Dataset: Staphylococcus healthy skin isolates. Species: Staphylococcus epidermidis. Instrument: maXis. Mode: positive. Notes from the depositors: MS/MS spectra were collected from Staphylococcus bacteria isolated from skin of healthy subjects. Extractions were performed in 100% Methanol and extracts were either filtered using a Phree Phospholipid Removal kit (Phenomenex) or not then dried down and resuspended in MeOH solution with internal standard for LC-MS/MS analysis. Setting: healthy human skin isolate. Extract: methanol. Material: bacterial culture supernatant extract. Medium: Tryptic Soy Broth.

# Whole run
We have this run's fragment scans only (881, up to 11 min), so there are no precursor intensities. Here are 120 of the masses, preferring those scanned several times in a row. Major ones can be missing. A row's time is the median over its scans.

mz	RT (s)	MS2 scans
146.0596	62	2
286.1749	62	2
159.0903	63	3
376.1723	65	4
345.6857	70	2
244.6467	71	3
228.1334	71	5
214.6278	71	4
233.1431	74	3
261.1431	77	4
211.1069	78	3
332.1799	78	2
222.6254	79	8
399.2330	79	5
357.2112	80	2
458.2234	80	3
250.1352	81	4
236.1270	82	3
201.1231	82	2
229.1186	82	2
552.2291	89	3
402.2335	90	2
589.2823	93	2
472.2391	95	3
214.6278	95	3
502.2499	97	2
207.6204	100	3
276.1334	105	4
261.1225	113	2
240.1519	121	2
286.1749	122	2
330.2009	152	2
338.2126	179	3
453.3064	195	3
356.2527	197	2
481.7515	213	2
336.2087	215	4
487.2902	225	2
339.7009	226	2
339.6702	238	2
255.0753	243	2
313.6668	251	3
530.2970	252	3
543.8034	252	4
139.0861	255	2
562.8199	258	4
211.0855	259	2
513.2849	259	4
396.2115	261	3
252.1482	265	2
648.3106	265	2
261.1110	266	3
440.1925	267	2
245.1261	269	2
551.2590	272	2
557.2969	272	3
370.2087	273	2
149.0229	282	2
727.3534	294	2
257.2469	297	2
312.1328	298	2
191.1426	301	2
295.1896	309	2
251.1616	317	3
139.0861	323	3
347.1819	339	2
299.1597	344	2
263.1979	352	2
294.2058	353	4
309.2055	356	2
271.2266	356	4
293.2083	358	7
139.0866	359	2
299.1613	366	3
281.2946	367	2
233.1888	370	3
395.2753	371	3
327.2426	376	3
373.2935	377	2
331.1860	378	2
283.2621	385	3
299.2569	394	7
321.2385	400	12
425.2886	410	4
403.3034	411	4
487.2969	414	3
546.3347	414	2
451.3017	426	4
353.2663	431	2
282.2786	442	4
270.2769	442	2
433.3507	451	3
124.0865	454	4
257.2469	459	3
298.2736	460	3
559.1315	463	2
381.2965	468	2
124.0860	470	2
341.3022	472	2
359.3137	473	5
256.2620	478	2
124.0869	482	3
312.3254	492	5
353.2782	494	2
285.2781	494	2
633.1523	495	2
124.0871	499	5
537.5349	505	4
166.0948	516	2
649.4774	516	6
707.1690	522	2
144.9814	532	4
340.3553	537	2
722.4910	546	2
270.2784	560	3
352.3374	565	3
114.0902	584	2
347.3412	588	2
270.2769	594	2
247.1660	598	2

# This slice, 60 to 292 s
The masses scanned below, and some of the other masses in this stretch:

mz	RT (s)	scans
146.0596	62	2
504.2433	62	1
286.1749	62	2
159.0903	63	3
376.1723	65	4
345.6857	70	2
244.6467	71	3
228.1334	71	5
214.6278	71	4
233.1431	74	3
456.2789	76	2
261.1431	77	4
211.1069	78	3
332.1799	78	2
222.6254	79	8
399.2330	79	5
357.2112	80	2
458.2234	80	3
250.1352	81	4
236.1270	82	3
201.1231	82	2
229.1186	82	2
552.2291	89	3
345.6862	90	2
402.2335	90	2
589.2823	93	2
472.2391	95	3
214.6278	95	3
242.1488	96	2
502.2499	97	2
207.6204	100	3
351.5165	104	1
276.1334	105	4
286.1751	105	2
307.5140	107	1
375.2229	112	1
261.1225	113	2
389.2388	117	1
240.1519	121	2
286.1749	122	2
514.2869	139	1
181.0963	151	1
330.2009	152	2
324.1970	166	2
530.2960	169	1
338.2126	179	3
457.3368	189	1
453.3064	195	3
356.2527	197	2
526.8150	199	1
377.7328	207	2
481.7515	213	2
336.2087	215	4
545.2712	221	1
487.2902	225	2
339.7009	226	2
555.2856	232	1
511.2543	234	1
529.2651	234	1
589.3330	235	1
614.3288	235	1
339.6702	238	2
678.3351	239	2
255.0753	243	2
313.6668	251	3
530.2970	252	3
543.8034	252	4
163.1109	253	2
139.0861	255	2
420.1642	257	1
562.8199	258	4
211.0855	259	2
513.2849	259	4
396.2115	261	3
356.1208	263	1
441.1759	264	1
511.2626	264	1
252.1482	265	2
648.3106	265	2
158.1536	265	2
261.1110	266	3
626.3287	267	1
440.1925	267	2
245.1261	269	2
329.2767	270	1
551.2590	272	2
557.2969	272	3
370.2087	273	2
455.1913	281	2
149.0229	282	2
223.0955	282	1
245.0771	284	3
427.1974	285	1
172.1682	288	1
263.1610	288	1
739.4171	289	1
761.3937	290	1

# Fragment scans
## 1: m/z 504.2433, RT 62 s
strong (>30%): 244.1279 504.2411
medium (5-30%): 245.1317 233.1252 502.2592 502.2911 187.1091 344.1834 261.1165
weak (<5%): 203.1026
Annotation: C24H34N5O7+; most likely C24H33N5O7 as [M+H]+. No structure assigned.
Peaks:
m/z 187.1091 C8H15N2O3+
m/z 203.1026 C8H15N2O4+
m/z 233.1252 C8H17N4O4+
m/z 244.1279 C10H18N3O4+
m/z 261.1165 C9H17N4O5+
m/z 504.2411 precursor
Candidates for C24H33N5O7 [M+H]+, with the chance of each:
NC(=O)CCC(NC(=O)C1CCCN1C(=O)C(Cc1ccc(O)cc1)NC(=O)C1CCCN1)C(=O)O (in silico) 0.16
NC(=O)CCC(NC(=O)C1CCCN1C(=O)C1CCCN1C(=O)C(N)Cc1ccc(O)cc1)C(=O)O (in silico) 0.03
other 0.81

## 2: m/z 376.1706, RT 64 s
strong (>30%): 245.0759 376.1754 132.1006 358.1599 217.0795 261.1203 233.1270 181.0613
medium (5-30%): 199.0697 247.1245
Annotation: C15H26N3O8+; most likely C15H25N3O8 as [M+H]+. No structure assigned.
Peaks:
m/z 132.1006 C6H14NO2+
m/z 181.0613 C8H9N2O3+
m/z 199.0697 C8H11N2O4+
m/z 217.0795 C8H13N2O5+
m/z 233.1270 C13H17N2O2+
m/z 245.0759 C9H13N2O6+
m/z 358.1599 C15H24N3O7+ (H2O lost)
m/z 376.1754 precursor

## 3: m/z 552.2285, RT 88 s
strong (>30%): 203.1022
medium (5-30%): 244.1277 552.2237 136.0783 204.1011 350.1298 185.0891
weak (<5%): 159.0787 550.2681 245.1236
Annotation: C24H34N5O10+; most likely C24H33N5O10 as [M+H]+. No structure assigned. Likely class: Polypeptides. This scan alone may not settle the call.
Peaks:
m/z 203.1022 C8H15N2O4+
m/z 204.1011 C12H14NO2+
m/z 244.1277 C10H18N3O4+
m/z 245.1236 C9H17N4O4+
m/z 350.1298 C11H20N5O8+
m/z 552.2237 precursor
Candidates for C24H33N5O10 [M+H]+, with the chance of each:
CC(N)C(=O)NC(CC(=O)O)C(=O)NC(Cc1ccc(O)cc1)C(=O)N1CCCC1C(=O)NC(CO)C(=O)O (in silico) 0.11
CC(NC(=O)C(N)CC(=O)O)C(=O)NC(Cc1ccc(O)cc1)C(=O)N1CCCC1C(=O)NC(CO)C(=O)O 0.08
other 0.81

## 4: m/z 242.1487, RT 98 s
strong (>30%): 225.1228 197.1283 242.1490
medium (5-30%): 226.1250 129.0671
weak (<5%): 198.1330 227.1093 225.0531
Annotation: Ion formula C11H20N3O3+; adduct and structure open.
Peaks:
m/z 129.0671 C5H9N2O2+
m/z 197.1283 C10H17N2O2+ (CH3NO lost)
m/z 225.1228 C11H17N2O3+ (NH3 lost)
m/z 242.1490 precursor

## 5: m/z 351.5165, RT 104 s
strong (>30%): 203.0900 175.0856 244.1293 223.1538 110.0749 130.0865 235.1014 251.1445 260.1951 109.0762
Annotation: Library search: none. No confident formula.

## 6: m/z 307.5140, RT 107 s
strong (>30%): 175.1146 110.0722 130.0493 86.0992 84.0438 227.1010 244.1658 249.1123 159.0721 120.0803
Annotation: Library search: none. No confident formula.

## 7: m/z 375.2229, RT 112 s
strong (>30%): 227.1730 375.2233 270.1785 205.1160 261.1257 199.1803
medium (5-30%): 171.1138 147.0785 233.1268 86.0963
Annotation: C16H31N4O6+; most likely C16H30N4O6 as [M+H]+. No structure assigned.
Peaks:
m/z 86.0963 C5H12N+
m/z 171.1138 C8H15N2O2+
m/z 199.1803 C11H23N2O+
m/z 205.1160 C8H17N2O4+
m/z 227.1730 C12H23N2O2+
m/z 261.1257 C14H17N2O3+
m/z 270.1785 C13H24N3O3+
m/z 375.2233 precursor

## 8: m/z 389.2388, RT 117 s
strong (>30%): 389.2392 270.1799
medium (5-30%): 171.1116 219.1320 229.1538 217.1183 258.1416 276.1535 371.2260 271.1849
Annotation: C17H33N4O6+; most likely C17H32N4O6 as [M+H]+. No structure assigned.
Peaks:
m/z 171.1116 C8H15N2O2+
m/z 217.1183 C9H17N2O4+
m/z 219.1320 C9H19N2O4+
m/z 229.1538 C11H21N2O3+
m/z 258.1416 C11H20N3O4+
m/z 270.1799 C13H24N3O3+
m/z 276.1535 C11H22N3O5+
m/z 371.2260 C17H31N4O5+ (H2O lost)
m/z 389.2392 precursor
Candidates for C17H32N4O6 [M+H]+, with the chance of each:
CC(N)C(=O)NC(C(=O)NC(C(=O)NC(C(=O)O)C(C)O)C(C)C)C(C)C 0.06
CC(C)CC(N)C(=O)NCC(=O)NC(C(=O)NC(C(=O)O)C(C)O)C(C)C (in silico) 0.04
other 0.90

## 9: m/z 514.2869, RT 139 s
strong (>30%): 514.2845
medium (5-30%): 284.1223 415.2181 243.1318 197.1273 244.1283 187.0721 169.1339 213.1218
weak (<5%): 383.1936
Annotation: C23H40N5O8+; most likely C23H39N5O8 as [M+H]+. No structure assigned.
Peaks:
m/z 169.1339 C9H17N2O+
m/z 187.0721 C7H11N2O4+
m/z 197.1273 C10H17N2O2+
m/z 213.1218 C10H17N2O3+
m/z 244.1283 C10H18N3O4+
m/z 415.2181 C18H31N4O7+ (C5H9NO lost)
m/z 514.2845 precursor

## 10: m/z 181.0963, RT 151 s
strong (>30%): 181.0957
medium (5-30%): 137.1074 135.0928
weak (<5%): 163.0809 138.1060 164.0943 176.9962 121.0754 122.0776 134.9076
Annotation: Best ion formula, uncertain: C9H13N2O2+.
Peaks:
m/z 121.0754 C7H9N2+ (C2H4O2 lost)
m/z 135.0928 C8H11N2+ (CH2O2 lost)
m/z 137.1074 C8H13N2+ (CO2 lost)
m/z 181.0957 precursor

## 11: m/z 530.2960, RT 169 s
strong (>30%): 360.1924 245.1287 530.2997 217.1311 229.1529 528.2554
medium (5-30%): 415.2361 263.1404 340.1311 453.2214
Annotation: Best ion formula, uncertain: C27H40N5O6+.
Peaks:
m/z 229.1529 C11H21N2O3+
m/z 245.1287 C14H17N2O2+
m/z 340.1311 C18H18N3O4+
m/z 530.2997 precursor

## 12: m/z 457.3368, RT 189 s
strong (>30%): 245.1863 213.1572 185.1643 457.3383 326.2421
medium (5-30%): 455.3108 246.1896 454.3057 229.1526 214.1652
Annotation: C23H45N4O5+; most likely C23H44N4O5 as [M+H]+. No structure assigned.
Peaks:
m/z 185.1643 C10H21N2O+
m/z 213.1572 C11H21N2O2+
m/z 229.1526 C11H21N2O3+
m/z 245.1863 C12H25N2O3+
m/z 326.2421 C17H32N3O3+
m/z 457.3383 precursor

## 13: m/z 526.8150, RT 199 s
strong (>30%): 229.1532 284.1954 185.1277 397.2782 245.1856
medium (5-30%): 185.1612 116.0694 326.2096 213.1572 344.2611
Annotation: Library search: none. No confident formula. Fragments with one fitting formula: 116.0694 C5H10NO2+.

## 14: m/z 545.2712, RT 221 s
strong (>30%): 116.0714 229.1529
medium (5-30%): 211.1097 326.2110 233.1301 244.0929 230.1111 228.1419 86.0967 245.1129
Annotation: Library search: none. No confident formula. Fragments with one fitting formula: 116.0714 C5H10NO2+, 86.0967 C5H12N+. Possible markers: 86.0967 (leucine or isoleucine immonium).

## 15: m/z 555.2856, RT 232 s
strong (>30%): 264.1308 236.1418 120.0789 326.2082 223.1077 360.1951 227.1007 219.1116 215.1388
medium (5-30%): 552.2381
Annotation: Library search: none. No confident formula.

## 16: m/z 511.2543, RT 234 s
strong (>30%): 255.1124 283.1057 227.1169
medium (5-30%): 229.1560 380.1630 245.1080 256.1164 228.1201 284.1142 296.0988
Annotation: C27H35N4O6+; most likely C27H34N4O6 as [M+H]+. No structure assigned.
Peaks:
m/z 227.1169 C14H15N2O+
m/z 245.1080 C17H13N2+
m/z 255.1124 C15H15N2O2+
m/z 284.1142 C13H18NO6+

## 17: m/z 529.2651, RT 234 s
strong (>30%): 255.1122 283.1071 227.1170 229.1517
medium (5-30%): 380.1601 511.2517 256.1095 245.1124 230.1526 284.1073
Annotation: Ion formula C27H37N4O7+; adduct and structure open. Another ion of the same compound would help confirm this.
Peaks:
m/z 227.1170 C14H15N2O+
m/z 229.1517 C11H21N2O3+
m/z 245.1124 C10H17N2O5+
m/z 255.1122 C15H15N2O2+
m/z 283.1071 C16H15N2O3+
m/z 284.1073 C20H14NO+
m/z 511.2517 C27H35N4O6+ (H2O lost)

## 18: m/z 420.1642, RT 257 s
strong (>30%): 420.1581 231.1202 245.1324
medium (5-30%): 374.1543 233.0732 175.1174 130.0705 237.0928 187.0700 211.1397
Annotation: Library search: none. No confident formula.

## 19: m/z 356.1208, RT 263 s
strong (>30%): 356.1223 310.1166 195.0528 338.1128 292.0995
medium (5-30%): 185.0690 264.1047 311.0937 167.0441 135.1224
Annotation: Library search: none. No confident formula. Mass differences fit H2O to 338.1128, CH2O2 to 310.1166.

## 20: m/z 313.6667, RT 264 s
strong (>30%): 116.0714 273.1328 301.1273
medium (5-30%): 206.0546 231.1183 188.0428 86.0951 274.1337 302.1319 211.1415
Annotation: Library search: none. No confident formula. Fragments with one fitting formula: 86.0951 C5H12N+.

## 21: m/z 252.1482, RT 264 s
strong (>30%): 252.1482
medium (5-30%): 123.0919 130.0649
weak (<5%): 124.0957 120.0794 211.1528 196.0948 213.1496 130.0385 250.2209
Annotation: C16H18N3+; most likely C16H17N3 as [M+H]+. No structure assigned. Likely class: Indoles and derivatives.
Peaks:
m/z 120.0794 C8H10N+
m/z 123.0919 C7H11N2+
m/z 130.0385 C7H4N3+
m/z 130.0649 C9H8N+
m/z 252.1482 precursor

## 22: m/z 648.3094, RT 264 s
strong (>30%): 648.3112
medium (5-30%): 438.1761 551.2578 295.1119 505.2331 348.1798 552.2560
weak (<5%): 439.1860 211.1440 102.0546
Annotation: C31H43N7NaO7+; most likely C31H43N7O7 as [M+Na]+. No structure assigned. Another ion of the same compound would help confirm this.
Peaks:
m/z 102.0546 C4H8NO2+
m/z 648.3112 precursor

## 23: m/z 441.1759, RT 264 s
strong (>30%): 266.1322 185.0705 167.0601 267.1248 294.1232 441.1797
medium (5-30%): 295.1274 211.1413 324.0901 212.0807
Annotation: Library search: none. No confident formula.

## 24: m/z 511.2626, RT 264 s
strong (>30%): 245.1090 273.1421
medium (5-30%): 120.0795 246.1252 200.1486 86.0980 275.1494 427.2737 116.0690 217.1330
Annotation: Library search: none. No confident formula. Fragments with one fitting formula: 116.0690 C5H10NO2+, 86.0980 C5H12N+. Possible markers: 86.0980 (leucine or isoleucine immonium).

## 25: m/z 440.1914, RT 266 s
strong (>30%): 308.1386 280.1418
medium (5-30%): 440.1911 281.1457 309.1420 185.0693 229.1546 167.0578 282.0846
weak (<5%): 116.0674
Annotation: C22H26N5O5+; most likely C22H25N5O5 as [M+H]+. No structure assigned. This scan alone may not settle the call.
Peaks:
m/z 308.1386 C18H18N3O2+
m/z 440.1911 precursor
Candidates for C22H25N5O5 [M+H]+, with the chance of each:
CC(C)CC(NC(=O)c1cc2c(cn1)[nH]c1ccccc12)C(=O)NC(CC(N)=O)C(=O)O (in silico) 0.13
other 0.87

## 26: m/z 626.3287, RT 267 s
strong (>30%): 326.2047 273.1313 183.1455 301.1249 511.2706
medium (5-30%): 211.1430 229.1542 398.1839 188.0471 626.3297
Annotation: Elutes with scan 22, and the two masses fit one molecule, C31H43N7O7, as [M+Na]+ there and [M+H]+ here. The ion is then C31H44N7O7+.
Peaks:
m/z 211.1430 C11H19N2O2+
m/z 229.1542 C11H21N2O3+
m/z 398.1839 C20H24N5O4+
m/z 626.3297 precursor

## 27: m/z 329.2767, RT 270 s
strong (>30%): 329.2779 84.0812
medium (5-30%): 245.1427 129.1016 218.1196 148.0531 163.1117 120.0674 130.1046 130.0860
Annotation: Best ion formula, uncertain: C18H37N2O3+. This scan alone may not settle the call.

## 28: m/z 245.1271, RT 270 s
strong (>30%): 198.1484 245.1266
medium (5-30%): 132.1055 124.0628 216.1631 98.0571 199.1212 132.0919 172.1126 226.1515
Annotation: Best ion formula, uncertain: C14H17N2O2+. This scan alone may not settle the call. Some main peaks are unassigned, so the spectrum may be mixed.

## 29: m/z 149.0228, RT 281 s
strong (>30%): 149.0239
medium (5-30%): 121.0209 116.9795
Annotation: Best ion formula, uncertain: C8H5O3+. This scan alone may not settle the call.

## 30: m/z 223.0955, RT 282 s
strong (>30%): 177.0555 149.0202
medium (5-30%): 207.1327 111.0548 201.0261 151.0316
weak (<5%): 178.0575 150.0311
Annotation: [M+H]+ of C12H14O4, probably Diethyl phthalate, CCOC(=O)c1ccccc1C(=O)OCC. This scan alone may not settle the call.
Peaks:
m/z 177.0555 C10H9O3+ (C2H6O lost)
Candidates for C12H14O4 [M+H]+, with the chance of each:
Diethyl phthalate, CCOC(=O)c1ccccc1C(=O)OCC 0.75
3,3-diethoxy-2-benzofuran-1-one, CCOC1(OCC)OC(=O)c2ccccc21 0.06
other 0.19

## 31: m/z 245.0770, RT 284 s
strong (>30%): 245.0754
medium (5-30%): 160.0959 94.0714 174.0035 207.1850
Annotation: Appears at about the same time as scan 30, and the two masses fit one molecule, C12H14O4, as [M+H]+ there and [M+Na]+ here. So this ion is probably C12H14NaO4+.

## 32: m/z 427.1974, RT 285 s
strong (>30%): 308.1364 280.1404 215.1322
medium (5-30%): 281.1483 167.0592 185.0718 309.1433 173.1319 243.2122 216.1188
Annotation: Best ion formula, uncertain: C22H27N4O5+.
Peaks:
m/z 167.0592 C11H7N2+
m/z 173.1319 C13H17+
m/z 185.0718 C11H9N2O+
m/z 281.1483 C14H21N2O4+
m/z 309.1433 C15H21N2O5+
Candidates for C22H26N4O5 [M+H]+, with the chance of each:
CCC(C)C(NC(=O)c1cc2c(cn1)[nH]c1ccccc12)C(=O)NC(C(=O)O)C(C)O 0.14
CC(C)CC(NC(=O)c1cc2c(cn1)[nH]c1ccccc12)C(=O)NC(C(=O)O)C(C)O 0.11
Cc1nc(C(=O)NC(C(=O)NC(C(=O)O)C(C)O)C(C)C)cc2c1[nH]c1ccccc12 0.03
other 0.72

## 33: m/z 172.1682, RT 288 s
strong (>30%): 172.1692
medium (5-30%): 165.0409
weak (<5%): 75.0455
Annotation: Best ion formula, uncertain: C10H22NO+. This scan alone may not settle the call.

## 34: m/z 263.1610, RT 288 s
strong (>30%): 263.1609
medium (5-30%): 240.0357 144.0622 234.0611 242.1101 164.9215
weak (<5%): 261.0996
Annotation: Best ion formula, uncertain: C14H24NaO3+. Another ion of the same compound would help confirm this.

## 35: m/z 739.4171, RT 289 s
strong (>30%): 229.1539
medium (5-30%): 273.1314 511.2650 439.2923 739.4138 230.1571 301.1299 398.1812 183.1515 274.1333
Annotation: C37H55N8O8+; most likely C37H54N8O8 as [M+H]+. No structure assigned. Likely class: Carboxylic acids and derivatives.

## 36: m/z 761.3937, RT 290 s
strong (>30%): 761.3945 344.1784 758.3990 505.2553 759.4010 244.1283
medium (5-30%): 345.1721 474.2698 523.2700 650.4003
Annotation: Comes out with scan 35, and the two masses fit one molecule, C37H54N8O8, as [M+H]+ there and [M+Na]+ here. So this ion is probably C37H54N8NaO8+.

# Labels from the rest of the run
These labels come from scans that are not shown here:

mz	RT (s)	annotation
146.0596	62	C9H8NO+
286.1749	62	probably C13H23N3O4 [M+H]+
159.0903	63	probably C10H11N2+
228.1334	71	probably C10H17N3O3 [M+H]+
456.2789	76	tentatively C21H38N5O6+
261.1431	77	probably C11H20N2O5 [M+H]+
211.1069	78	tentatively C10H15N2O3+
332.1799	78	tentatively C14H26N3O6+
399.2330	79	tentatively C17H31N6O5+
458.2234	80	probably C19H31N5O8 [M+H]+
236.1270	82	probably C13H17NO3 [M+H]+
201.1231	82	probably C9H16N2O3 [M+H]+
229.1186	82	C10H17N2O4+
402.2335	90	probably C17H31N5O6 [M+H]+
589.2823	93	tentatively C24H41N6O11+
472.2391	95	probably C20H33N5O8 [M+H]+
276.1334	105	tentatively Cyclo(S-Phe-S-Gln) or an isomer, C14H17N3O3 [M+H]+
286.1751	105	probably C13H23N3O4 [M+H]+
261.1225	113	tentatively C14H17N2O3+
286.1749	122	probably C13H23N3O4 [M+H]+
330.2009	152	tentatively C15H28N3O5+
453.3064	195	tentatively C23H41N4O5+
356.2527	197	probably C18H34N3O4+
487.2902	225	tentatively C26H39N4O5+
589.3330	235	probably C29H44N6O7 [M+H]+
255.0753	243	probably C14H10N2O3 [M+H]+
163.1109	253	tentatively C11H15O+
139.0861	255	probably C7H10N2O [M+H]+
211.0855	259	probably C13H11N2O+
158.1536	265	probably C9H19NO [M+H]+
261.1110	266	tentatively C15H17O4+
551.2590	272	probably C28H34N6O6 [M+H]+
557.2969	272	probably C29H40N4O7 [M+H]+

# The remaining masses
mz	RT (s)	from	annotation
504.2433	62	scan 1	probably C24H33N5O7 [M+H]+
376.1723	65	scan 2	probably C15H25N3O8 [M+H]+
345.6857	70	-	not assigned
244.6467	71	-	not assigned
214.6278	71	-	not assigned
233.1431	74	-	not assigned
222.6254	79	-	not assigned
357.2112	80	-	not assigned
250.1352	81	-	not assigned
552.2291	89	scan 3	probably C24H33N5O10 [M+H]+
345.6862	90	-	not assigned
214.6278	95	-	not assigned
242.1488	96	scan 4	C11H20N3O3+
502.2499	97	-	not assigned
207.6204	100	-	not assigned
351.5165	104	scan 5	not assigned
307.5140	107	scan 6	not assigned
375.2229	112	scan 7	probably C16H30N4O6 [M+H]+
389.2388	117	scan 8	probably C17H32N4O6 [M+H]+
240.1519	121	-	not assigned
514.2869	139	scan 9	probably C23H39N5O8 [M+H]+
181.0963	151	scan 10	tentatively C9H13N2O2+
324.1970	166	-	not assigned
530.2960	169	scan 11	tentatively C27H40N5O6+
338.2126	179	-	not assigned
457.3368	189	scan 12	probably C23H44N4O5 [M+H]+
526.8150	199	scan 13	not assigned
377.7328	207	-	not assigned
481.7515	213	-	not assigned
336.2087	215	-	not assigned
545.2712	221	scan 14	not assigned
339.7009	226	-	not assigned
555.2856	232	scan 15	not assigned
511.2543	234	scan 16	probably C27H34N4O6 [M+H]+
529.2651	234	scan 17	probably C27H37N4O7+
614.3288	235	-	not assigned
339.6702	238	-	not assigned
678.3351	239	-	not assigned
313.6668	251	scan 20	not assigned
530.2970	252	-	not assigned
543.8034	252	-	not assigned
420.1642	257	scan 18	not assigned
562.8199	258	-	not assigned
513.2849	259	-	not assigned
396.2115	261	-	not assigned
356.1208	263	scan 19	not assigned
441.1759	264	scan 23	not assigned
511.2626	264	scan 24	not assigned
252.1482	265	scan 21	probably C16H17N3 [M+H]+
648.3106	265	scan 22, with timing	probably [M+Na]+ of the molecule that gives 626.3287 (C31H43N7O7)
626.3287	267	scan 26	probably C31H43N7O7 [M+H]+
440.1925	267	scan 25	probably C22H25N5O5 [M+H]+
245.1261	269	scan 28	tentatively C14H17N2O2+ (the spectrum may be mixed)
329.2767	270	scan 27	tentatively C18H37N2O3+
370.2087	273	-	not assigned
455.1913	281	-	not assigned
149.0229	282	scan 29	tentatively C8H5O3+
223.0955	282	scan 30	likely Diethyl phthalate, C12H14O4 [M+H]+, usually a lab contaminant
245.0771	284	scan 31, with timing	probably [M+Na]+ of the molecule that gives 223.0955 (likely Diethyl phthalate), usually a lab contaminant
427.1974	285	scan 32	tentatively C22H27N4O5+
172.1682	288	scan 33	tentatively C10H22NO+
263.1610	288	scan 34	tentatively C14H24NaO3+
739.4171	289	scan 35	probably C37H54N8O8 [M+H]+
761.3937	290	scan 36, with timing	probably [M+Na]+ of the molecule that gives 739.4171 (C37H54N8O8)

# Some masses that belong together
- At 267 s, 2 masses probably come from one molecule, C31H43N7O7: 626.3287 [M+H]+ and 648.3106 [M+Na]+.
- At 282 s, 2 masses probably come from one molecule, likely Diethyl phthalate (C12H14O4), usually a lab contaminant: 223.0955 [M+H]+ and 245.0771 [M+Na]+.
- At 289 s, 2 masses probably come from one molecule, C37H54N8O8: 739.4171 [M+H]+ and 761.3937 [M+Na]+.